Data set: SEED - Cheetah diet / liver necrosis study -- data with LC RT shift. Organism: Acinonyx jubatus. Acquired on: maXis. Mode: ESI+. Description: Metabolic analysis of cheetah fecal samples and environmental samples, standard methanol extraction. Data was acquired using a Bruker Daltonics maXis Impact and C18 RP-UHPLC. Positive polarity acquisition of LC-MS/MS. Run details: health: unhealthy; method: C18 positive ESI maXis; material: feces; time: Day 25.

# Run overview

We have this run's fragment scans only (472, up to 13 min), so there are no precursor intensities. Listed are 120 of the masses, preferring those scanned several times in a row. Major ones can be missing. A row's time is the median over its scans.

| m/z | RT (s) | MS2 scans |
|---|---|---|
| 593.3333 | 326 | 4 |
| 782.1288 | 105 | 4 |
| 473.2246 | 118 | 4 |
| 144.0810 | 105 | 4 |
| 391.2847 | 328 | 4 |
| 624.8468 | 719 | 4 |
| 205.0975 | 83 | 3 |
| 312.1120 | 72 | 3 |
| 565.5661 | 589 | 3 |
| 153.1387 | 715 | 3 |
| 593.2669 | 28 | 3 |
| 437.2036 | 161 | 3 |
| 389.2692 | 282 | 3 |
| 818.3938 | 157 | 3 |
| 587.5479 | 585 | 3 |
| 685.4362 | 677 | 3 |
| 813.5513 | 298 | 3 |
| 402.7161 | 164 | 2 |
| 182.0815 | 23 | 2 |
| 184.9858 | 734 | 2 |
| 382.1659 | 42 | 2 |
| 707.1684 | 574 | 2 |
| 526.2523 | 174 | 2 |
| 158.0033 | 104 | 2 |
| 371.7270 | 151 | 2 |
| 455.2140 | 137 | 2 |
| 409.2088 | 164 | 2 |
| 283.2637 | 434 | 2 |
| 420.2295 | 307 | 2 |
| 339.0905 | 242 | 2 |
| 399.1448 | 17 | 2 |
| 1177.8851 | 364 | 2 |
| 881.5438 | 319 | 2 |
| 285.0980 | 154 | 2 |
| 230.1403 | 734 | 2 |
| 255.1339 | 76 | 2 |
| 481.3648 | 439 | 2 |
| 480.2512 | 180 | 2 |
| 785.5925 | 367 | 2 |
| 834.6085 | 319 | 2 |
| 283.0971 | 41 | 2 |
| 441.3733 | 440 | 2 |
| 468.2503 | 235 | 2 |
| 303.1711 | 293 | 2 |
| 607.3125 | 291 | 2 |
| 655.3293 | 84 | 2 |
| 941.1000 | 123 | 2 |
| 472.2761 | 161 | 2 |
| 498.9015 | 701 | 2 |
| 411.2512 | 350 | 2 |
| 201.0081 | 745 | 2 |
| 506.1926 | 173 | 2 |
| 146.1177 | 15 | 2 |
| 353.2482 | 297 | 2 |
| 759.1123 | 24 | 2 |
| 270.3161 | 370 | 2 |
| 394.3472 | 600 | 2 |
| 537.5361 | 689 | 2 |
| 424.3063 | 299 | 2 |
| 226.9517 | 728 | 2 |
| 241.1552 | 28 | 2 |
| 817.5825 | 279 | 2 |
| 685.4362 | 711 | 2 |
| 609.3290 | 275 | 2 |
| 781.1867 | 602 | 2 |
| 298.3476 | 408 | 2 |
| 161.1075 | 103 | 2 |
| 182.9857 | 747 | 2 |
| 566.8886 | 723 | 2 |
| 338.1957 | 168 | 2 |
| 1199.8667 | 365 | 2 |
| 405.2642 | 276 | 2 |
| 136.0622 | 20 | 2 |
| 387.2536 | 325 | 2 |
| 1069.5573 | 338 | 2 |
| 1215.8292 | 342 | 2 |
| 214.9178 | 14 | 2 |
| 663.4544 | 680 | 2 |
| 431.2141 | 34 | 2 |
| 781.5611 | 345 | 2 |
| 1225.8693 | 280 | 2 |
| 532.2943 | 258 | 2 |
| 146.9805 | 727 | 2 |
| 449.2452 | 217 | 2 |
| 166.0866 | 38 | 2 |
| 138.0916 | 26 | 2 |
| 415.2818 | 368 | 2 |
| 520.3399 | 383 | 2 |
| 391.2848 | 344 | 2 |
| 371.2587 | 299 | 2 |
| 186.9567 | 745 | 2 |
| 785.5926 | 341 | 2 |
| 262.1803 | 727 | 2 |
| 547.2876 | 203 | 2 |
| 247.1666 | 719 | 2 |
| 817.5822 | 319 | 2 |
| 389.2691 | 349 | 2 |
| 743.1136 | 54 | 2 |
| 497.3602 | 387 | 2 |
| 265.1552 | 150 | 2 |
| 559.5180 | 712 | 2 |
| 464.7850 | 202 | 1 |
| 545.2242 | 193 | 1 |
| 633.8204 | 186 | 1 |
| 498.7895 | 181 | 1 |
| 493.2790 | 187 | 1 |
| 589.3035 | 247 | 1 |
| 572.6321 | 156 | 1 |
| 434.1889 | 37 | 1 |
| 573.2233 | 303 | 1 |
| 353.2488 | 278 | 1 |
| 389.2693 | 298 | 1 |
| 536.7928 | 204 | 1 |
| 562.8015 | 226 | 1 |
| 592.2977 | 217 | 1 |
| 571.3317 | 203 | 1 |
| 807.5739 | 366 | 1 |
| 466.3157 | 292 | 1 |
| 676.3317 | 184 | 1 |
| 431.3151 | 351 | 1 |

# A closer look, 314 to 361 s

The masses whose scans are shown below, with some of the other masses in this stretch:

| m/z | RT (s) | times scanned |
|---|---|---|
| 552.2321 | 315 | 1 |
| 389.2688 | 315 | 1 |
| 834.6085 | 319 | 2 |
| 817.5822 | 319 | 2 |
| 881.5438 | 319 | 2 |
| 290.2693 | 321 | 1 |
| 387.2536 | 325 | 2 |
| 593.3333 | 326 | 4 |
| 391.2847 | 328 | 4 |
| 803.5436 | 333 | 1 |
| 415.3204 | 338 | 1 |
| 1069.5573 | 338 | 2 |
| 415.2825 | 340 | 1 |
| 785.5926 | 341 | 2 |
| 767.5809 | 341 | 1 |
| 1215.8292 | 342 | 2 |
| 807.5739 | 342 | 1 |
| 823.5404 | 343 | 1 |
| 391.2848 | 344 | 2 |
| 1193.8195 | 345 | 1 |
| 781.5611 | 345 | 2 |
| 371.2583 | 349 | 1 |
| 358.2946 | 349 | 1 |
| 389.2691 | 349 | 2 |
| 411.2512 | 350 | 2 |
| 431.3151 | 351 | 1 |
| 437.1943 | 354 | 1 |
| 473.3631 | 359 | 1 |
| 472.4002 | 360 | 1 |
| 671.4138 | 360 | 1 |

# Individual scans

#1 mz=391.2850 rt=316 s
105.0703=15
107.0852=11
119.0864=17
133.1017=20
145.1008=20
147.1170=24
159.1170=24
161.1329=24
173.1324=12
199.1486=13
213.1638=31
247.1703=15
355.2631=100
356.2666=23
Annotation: Likely formula C24H38O4 ([M+H]+, ion C24H39O4+). Class: Steroids and steroid derivatives.
Peak assignments: 105.0703 C8H9+ | 107.0852 C8H11+ | 119.0864 C9H11+ | 133.1017 C10H13+ | 145.1008 C11H13+ | 147.1170 C11H15+ | 159.1170 C12H15+ | 161.1329 C12H17+ | 173.1324 C13H17+ | 199.1486 C15H19+ loss of C9H20O4 | 213.1638 C16H21+ loss of C8H18O4 | 247.1703 C16H23O2+ loss of C8H16O2 | 355.2631 C24H35O2+ loss of 2 H2O
Ranked candidates: CC(CCC(=O)O)C1CCC2C3CC(=O)C4CC(O)CCC4(C)C3CCC12C as [M+H]+, p=0.16 | 3beta,7beta-Dihydroxychol-5-en-24-oic Acid, CC(CCC(=O)O)C1CCC2C3C(O)C=C4CC(O)CCC4(C)C3CCC12C as [M+H]+, p=0.06 | Muricholic acid, CC(CCC(=O)O)C1CCC2C3C(O)C(O)C4CC(O)CCC4(C)C3CCC12C as [M+H-H2O]+, p=0.04 | 12alpha-hydroxy-3-oxo-5beta-cholan-24-oate, CC(CCC(=O)O)C1CCC2C3CCC4CC(=O)CCC4(C)C3CC(O)C12C as [M+H]+, p=0.04 | not listed, p=0.70

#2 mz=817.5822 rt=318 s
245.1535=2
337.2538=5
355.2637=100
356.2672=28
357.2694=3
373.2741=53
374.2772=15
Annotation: The ion is C48H81O10+.
Peak assignments: 337.2538 C24H33O+ | 355.2637 C24H35O2+ | 373.2741 C24H37O3+

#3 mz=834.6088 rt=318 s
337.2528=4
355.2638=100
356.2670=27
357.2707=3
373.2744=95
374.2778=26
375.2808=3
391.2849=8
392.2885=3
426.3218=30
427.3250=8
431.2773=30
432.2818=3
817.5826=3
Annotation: The ion is C48H84NO10+. Class: Steroids and steroid derivatives.
Peak assignments: 355.2638 C24H35O2+ | 373.2744 C24H37O3+ | 391.2849 C24H39O4+ | 426.3218 C24H44NO5+

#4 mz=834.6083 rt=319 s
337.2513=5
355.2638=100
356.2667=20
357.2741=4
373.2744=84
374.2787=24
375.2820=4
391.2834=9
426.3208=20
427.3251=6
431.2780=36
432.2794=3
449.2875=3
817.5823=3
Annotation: The ion is C48H84NO10+.
Peak assignments: 355.2638 C24H35O2+ | 373.2744 C24H37O3+ | 391.2834 C24H39O4+ | 426.3208 C24H44NO5+

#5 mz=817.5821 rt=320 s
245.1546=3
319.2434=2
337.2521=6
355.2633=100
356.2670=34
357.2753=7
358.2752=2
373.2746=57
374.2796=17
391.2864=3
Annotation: The ion is C48H81O10+. Class: Steroids and steroid derivatives.
Peak assignments: 337.2521 C24H33O+ | 355.2633 C24H35O2+ | 373.2746 C24H37O3+

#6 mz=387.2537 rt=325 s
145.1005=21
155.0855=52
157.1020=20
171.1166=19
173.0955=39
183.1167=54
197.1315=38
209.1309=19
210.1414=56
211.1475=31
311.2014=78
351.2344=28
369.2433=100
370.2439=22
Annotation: The ion is C24H35O4+. Class: Steroids and steroid derivatives.
Peak assignments: 145.1005 C11H13+ | 155.0855 C12H11+ | 157.1020 C12H13+ | 171.1166 C13H15+ | 173.0955 C12H13O+ | 183.1167 C14H15+ | 210.1414 C16H18+• | 311.2014 C21H27O2+ loss of C3H8O2 | 369.2433 C24H33O3+ loss of H2O
Ranked candidates: 12alpha-hydroxy-3-oxochola-4,6-dien-24-oate, CC(CCC(=O)O)C1CCC2C3C=CC4=CC(=O)CCC4(C)C3CC(O)C12C as [M+H]+, p=0.30 | 7alpha,12alpha-dihydroxy-3-oxochol-4-en-24-oate, CC(CCC(=O)O)C1CCC2C3C(O)CC4=CC(=O)CCC4(C)C3CC(O)C12C as [M+H-H2O]+, p=0.05 | not listed, p=0.65

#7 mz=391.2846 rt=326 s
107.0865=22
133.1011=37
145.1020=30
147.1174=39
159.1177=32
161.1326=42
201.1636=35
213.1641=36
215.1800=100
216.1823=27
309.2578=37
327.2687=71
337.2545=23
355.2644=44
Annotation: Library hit: 12-Ketolithocholic acid; C24H38O4; [M+H]+; CC(CCC(=O)O)C1CCC2C3CCC4CC(O)CCC4(C)C3CC(=O)C12C.
Peak assignments: 107.0865 C8H11+ | 133.1011 C10H13+ | 145.1020 C11H13+ | 147.1174 C11H15+ | 159.1177 C12H15+ | 161.1326 C12H17+ | 201.1636 C15H21+ loss of C9H18O4 | 213.1641 C16H21+ loss of C8H18O4 | 215.1800 C16H23+ loss of C8H16O4 | 309.2578 C23H33+ | 327.2687 C23H35O+ loss of CH2O2 + H2O | 337.2545 C24H33O+ loss of 3 H2O | 355.2644 C24H35O2+ loss of 2 H2O

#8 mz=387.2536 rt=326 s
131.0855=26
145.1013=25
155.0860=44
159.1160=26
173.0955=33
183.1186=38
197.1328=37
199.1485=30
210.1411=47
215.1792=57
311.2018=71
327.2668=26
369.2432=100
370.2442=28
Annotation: The ion is C24H35O4+.
Peak assignments: 131.0855 C10H11+ | 145.1013 C11H13+ | 155.0860 C12H11+ | 173.0955 C12H13O+ | 197.1328 C15H17+ loss of C9H18O4 | 199.1485 C15H19+ loss of C9H16O4 | 210.1411 C16H18+• | 215.1792 C16H23+ loss of C8H12O4 | 311.2018 C21H27O2+ loss of C3H8O2 | 369.2432 C24H33O3+ loss of H2O
Ranked candidates for C24H34O4 [M+H]+: Bufalin, CC12CCC(O)CC1CCC1C2CCC2(C)C(c3ccc(=O)oc3)CCC12O, p=0.08 | 1alpha,3beta-Dihydroxychola-5,16,22-trien-24-oic Acid, CC(C=CC(=O)O)C1=CCC2C3CC=C4CC(O)CC(O)C4(C)C3CCC12C, p=0.05 | 1,7-Dioxo-5beta-chol-2-en-24-oic acid, CC(CCC(=O)O)C1CCC2C3C(=O)CC4CC=CC(=O)C4(C)C3CCC12C, p=0.05 | not listed, p=0.82

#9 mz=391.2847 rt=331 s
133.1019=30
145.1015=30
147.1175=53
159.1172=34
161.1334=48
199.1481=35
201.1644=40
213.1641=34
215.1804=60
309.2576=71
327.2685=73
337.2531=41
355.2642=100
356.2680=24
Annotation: C24H38O4, seen as [M+H]+. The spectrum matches 12-Ketolithocholic acid, CC(CCC(=O)O)C1CCC2C3CCC4CC(O)CCC4(C)C3CC(=O)C12C (MSI level 2). Compound class: Lipids and lipid-like molecules / Steroids and steroid derivatives.
Peak assignments: 133.1019 C10H13+ | 145.1015 C11H13+ | 147.1175 C11H15+ | 159.1172 C12H15+ | 161.1334 C12H17+ | 199.1481 C15H19+ loss of C9H20O4 | 201.1644 C15H21+ loss of C9H18O4 | 213.1641 C16H21+ loss of C8H18O4 | 215.1804 C16H23+ loss of C8H16O4 | 309.2576 C23H33+ | 327.2685 C23H35O+ loss of CH2O2 + H2O | 337.2531 C24H33O+ loss of 3 H2O | 355.2642 C24H35O2+ loss of 2 H2O

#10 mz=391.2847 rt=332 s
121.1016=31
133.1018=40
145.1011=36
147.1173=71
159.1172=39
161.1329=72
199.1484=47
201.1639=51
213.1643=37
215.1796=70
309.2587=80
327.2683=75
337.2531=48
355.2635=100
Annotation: [M+H]+ of 12-Ketolithocholic acid (C24H38O4); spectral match. CC(CCC(=O)O)C1CCC2C3CCC4CC(O)CCC4(C)C3CC(=O)C12C.
Peak assignments: 121.1016 C9H13+ | 133.1018 C10H13+ | 145.1011 C11H13+ | 147.1173 C11H15+ | 159.1172 C12H15+ | 161.1329 C12H17+ | 199.1484 C15H19+ loss of C9H20O4 | 201.1639 C15H21+ loss of C9H18O4 | 213.1643 C16H21+ loss of C8H18O4 | 215.1796 C16H23+ loss of C8H16O4 | 309.2587 C23H33+ | 327.2683 C23H35O+ loss of CH2O2 + H2O | 337.2531 C24H33O+ loss of 3 H2O | 355.2635 C24H35O2+ loss of 2 H2O

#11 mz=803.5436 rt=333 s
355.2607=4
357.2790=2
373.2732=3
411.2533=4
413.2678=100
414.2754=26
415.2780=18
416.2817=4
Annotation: Elutes with scan 7, and the two masses fit one molecule, C24H38O4, as [M+H]+ there and [2M+Na]+ here. So this ion is probably C48H76NaO8+.
Peak assignments: 411.2533 C26H35O4+ | 414.2754 C24H39NaO4+•

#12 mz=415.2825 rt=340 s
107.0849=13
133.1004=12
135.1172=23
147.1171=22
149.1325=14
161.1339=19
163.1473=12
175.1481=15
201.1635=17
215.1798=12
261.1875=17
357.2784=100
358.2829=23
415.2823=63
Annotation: The ion is C24H40NaO4+. Class: Steroids and steroid derivatives.
Peak assignments: 107.0849 C8H11+ | 135.1172 C10H15+ | 147.1171 C11H15+ | 149.1325 C11H17+ | 175.1481 C13H19+ | 201.1635 C15H21+ | 215.1798 C16H23+ | 415.2823 C24H40NaO4+ (precursor)

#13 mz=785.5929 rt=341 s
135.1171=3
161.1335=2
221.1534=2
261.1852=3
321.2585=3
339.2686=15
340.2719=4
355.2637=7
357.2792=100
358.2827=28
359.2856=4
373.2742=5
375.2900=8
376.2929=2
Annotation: The ion is C48H81O8+.
Peak assignments: 339.2686 C24H35O+ | 355.2637 C24H35O2+ | 357.2792 C24H37O2+ | 373.2742 C24H37O3+ | 375.2900 C24H39O3+

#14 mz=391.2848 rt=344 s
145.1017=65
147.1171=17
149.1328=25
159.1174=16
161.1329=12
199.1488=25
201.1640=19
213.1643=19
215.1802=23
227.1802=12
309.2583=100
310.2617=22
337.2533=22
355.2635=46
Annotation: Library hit: 12-Ketolithocholic acid; C24H38O4; [M+H]+; C1(=O)CC2C(CCC3CC(O)CCC32C)C2CCC(C(C)CCC(=O)O)C12C.
Peak assignments: 145.1017 C11H13+ | 147.1171 C11H15+ | 149.1328 C11H17+ | 159.1174 C12H15+ | 161.1329 C12H17+ | 199.1488 C15H19+ loss of C9H20O4 | 201.1640 C15H21+ loss of C9H18O4 | 213.1643 C16H21+ loss of C8H18O4 | 215.1802 C16H23+ loss of C8H16O4 | 227.1802 C17H23+ loss of C7H16O4 | 309.2583 C23H33+ | 337.2533 C24H33O+ loss of 3 H2O | 355.2635 C24H35O2+ loss of 2 H2O

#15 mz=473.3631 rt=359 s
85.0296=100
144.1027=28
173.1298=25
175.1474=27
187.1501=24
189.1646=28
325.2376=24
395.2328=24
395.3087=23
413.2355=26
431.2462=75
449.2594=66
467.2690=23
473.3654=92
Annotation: Tentative composition C30H49O4+.

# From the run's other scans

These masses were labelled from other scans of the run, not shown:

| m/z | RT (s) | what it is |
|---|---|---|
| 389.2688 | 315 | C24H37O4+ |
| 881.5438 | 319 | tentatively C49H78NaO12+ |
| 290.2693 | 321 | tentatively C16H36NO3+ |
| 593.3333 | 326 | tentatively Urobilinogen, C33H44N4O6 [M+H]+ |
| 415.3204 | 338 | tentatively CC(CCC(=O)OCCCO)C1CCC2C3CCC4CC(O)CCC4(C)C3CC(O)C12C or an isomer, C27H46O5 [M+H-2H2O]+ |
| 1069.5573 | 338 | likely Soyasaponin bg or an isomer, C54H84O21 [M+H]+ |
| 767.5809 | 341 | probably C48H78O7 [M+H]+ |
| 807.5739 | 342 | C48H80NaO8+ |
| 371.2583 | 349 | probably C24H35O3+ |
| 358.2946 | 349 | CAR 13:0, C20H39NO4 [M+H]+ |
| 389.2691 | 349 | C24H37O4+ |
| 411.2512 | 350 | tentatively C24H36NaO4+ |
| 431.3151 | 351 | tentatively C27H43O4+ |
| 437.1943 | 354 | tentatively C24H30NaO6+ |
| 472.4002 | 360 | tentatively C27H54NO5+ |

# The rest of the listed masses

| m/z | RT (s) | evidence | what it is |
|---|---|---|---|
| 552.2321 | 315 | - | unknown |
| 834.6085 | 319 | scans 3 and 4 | C48H84NO10+ |
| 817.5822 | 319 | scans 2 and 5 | C48H81O10+ |
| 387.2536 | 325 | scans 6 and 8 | C24H35O4+ |
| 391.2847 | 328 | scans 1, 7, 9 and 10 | putatively 12-Ketolithocholic acid, C24H38O4 [M+H]+ |
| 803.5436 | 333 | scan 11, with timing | probably [2M+Na]+ of the molecule that gives 391.2847 (putatively 12-Ketolithocholic acid) |
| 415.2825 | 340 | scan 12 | C24H40NaO4+ |
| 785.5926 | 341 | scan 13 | C48H81O8+ |
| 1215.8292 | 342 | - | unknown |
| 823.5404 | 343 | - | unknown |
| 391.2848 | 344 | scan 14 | putatively 12-Ketolithocholic acid, C24H38O4 [M+H]+ |
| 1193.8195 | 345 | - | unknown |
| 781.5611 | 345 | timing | probably [2M+H]+ of the molecule that gives 391.2848 (putatively 12-Ketolithocholic acid) |
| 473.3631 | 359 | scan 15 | tentatively C30H49O4+ |
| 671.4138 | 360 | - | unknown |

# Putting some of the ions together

- At 328 s, 2 masses probably come from one molecule, putatively 12-Ketolithocholic acid (C24H38O4): 391.2847 [M+H]+ and 803.5436 [2M+Na]+.
- At 344 s, 2 masses probably come from one molecule, putatively 12-Ketolithocholic acid (C24H38O4): 391.2848 [M+H]+ and 781.5611 [2M+H]+.